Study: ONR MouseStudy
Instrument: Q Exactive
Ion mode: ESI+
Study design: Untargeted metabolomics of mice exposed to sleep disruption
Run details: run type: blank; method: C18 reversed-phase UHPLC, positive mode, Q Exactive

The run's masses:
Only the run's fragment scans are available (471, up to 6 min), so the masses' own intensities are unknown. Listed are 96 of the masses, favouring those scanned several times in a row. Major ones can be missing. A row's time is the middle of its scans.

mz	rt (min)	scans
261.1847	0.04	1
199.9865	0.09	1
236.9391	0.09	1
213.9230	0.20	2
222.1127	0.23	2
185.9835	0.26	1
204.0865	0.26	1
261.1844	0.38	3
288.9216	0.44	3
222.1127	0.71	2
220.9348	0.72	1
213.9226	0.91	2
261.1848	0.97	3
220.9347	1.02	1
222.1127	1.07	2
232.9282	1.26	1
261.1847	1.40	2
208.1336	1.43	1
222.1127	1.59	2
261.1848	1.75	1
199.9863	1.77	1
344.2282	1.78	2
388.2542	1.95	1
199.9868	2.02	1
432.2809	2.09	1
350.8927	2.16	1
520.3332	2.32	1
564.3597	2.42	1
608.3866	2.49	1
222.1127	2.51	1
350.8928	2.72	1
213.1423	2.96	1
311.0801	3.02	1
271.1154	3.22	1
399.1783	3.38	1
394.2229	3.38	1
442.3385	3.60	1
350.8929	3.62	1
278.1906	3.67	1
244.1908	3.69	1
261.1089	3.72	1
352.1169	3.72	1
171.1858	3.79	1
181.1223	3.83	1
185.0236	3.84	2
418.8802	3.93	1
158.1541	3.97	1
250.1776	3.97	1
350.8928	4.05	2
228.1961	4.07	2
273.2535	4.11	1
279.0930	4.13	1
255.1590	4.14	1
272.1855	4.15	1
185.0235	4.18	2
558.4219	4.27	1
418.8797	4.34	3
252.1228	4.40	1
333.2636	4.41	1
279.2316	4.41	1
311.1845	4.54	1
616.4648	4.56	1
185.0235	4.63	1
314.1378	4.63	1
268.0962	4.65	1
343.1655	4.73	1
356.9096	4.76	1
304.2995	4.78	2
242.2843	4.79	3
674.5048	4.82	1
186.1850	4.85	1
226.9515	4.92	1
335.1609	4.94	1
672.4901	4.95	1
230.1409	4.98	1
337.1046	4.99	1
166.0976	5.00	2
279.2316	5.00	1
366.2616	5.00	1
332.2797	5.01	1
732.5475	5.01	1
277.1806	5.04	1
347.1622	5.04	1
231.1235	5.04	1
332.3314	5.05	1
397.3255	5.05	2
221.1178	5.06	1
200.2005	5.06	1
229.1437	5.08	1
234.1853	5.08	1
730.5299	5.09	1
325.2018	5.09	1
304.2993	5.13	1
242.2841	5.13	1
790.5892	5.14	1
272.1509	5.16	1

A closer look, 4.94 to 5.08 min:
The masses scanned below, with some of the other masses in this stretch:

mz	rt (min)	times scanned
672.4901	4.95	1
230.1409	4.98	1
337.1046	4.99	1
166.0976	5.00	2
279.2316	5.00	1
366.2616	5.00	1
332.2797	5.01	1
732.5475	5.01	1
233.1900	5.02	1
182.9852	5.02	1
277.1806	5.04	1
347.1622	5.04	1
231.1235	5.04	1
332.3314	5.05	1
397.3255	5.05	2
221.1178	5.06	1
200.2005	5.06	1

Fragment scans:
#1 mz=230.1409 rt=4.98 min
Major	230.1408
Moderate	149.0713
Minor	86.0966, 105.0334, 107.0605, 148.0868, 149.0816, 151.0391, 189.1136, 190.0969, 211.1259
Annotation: Tentative composition C12H16N5+.

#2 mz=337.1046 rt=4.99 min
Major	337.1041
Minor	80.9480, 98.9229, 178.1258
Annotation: Tentative composition C18H18NaO5+. This scan alone may not settle the call.

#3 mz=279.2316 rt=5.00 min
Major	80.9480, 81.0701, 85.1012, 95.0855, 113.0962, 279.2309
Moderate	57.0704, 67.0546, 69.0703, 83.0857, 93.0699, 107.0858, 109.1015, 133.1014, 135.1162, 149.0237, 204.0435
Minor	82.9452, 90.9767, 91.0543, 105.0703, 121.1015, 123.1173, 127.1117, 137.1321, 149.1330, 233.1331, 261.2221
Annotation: Tentative composition C18H31O2+. Possibly formed in the source.
Annotated peaks:
  m/z 57.0704 C4H9+
  m/z 67.0546 C5H7+
  m/z 69.0703 C5H9+
  m/z 81.0701 C6H9+ (loss of C12H22O2)
  m/z 83.0857 C6H11+ (loss of C12H20O2)
  m/z 85.1012 C6H13+ (loss of C12H18O2)
  m/z 91.0543 C7H7+ (loss of C11H24O2)
  m/z 93.0699 C7H9+ (loss of C11H22O2)
  m/z 95.0855 C7H11+ (loss of C11H20O2)
  m/z 105.0703 C8H9+ (loss of C10H22O2)
  m/z 107.0858 C8H11+ (loss of C10H20O2)
  m/z 109.1015 C8H13+ (loss of C10H18O2)
  m/z 113.0962 C7H13O+ (loss of C11H18O)
  m/z 121.1015 C9H13+ (loss of C9H18O2)
  m/z 123.1173 C9H15+ (loss of C9H16O2)
  m/z 127.1117 C8H15O+ (loss of C10H16O)
  m/z 133.1014 C10H13+ (loss of C8H18O2)
  m/z 135.1162 C10H15+ (loss of C8H16O2)
  m/z 137.1321 C10H17+ (loss of C8H14O2)
  m/z 149.1330 C11H17+ (loss of C7H14O2)
  m/z 261.2221 C18H29O+ (loss of H2O)
  m/z 279.2309 C18H31O2+ (precursor)

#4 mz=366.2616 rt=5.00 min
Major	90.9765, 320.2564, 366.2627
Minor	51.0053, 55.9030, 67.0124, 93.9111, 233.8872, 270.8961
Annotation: Tentative composition C21H36NO4+. This scan alone may not settle the call.

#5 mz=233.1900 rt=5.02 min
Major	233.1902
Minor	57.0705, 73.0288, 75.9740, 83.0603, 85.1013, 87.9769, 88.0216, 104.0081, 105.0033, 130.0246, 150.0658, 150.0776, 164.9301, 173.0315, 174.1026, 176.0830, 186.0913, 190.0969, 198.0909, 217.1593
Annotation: Unassigned.

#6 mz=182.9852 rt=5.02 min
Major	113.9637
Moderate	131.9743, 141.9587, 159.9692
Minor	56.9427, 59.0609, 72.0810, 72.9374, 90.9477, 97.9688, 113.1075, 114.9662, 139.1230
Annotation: Likely inorganic or metal-containing ion.

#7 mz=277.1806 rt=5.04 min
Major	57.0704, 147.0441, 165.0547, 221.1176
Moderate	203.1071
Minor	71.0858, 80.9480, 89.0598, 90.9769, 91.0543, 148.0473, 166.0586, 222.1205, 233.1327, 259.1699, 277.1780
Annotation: [M+H]+ of C17H24O3, probably 3,5-Di-tert-butyl-4-hydroxycinnamic acid, (E)-, CC(C)(C)c1cc(C=CC(=O)O)cc(C(C)(C)C)c1O. Likely class: Cinnamic acids and derivatives.
Annotated peaks:
  m/z 57.0704 C4H9+ (piece *C(C)(C)C)
  m/z 91.0543 C7H7+ benzyl/tropylium
  m/z 147.0441 C9H7O2+ coumaroyl acylium
  m/z 165.0547 C9H9O3+ (loss of C8H16)
  m/z 203.1071 C13H15O2+ (loss of C4H10O)
  m/z 221.1176 C13H17O3+ (piece *c1cc(C=CC(=O)O)cc(C(C)(C)C)c1O)
  m/z 259.1699 C17H23O2+ (loss of H2O)
  m/z 277.1780 C17H25O3+ (precursor)
Chance of each structure for C17H24O3 [M+H]+:
  3,5-Di-tert-butyl-4-hydroxycinnamic acid, (E)-, CC(C)(C)c1cc(C=CC(=O)O)cc(C(C)(C)C)c1O (0.71)
  6,8-ditert-butyl-2-hydroxy-2,3-dihydrochromen-4-one, CC(C)(C)c1cc2c(c(C(C)(C)C)c1)OC(O)CC2=O (0.04)
  none of these (0.25)

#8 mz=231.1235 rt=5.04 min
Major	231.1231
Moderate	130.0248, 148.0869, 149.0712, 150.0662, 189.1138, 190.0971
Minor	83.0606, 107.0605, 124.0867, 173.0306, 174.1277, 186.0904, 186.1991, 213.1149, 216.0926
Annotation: The ion is C12H15N4O+. This scan alone may not settle the call.
Annotated peaks:
  m/z 83.0606 C4H7N2+ (loss of C8H8N2O)
  m/z 107.0605 C6H7N2+ (loss of C6H8N2O)
  m/z 124.0867 C6H10N3+ (loss of C6H5NO)
  m/z 148.0869 C8H10N3+ (loss of C4H5NO)
  m/z 149.0712 C8H9N2O+ (loss of C4H6N2)
  m/z 150.0662 C7H8N3O+ (loss of C5H7N)
  m/z 189.1138 C10H13N4+ (loss of C2H2O)
  m/z 190.0971 C10H12N3O+ (loss of C2H3N)
  m/z 231.1231 C12H15N4O+ (precursor)

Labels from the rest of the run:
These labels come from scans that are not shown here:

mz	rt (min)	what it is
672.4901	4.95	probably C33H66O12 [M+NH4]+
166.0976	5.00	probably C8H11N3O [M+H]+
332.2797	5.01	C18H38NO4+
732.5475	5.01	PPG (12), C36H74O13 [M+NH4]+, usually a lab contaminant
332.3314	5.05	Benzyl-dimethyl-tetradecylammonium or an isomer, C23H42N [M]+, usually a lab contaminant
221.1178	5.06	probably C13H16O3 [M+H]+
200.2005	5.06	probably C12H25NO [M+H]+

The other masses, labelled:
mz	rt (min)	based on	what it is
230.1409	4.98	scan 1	tentatively C12H16N5+
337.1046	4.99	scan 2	tentatively C18H18NaO5+
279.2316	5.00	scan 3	tentatively C18H31O2+
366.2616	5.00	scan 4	tentatively C21H36NO4+
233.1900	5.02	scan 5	not assigned
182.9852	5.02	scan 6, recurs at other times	probably an inorganic or metal-containing ion (perhaps background, or a peak's tail)
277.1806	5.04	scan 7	likely 3,5-Di-tert-butyl-4-hydroxycinnamic acid, (E)-, C17H24O3 [M+H]+, usually a lab contaminant
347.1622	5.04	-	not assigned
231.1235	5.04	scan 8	probably C12H15N4O+
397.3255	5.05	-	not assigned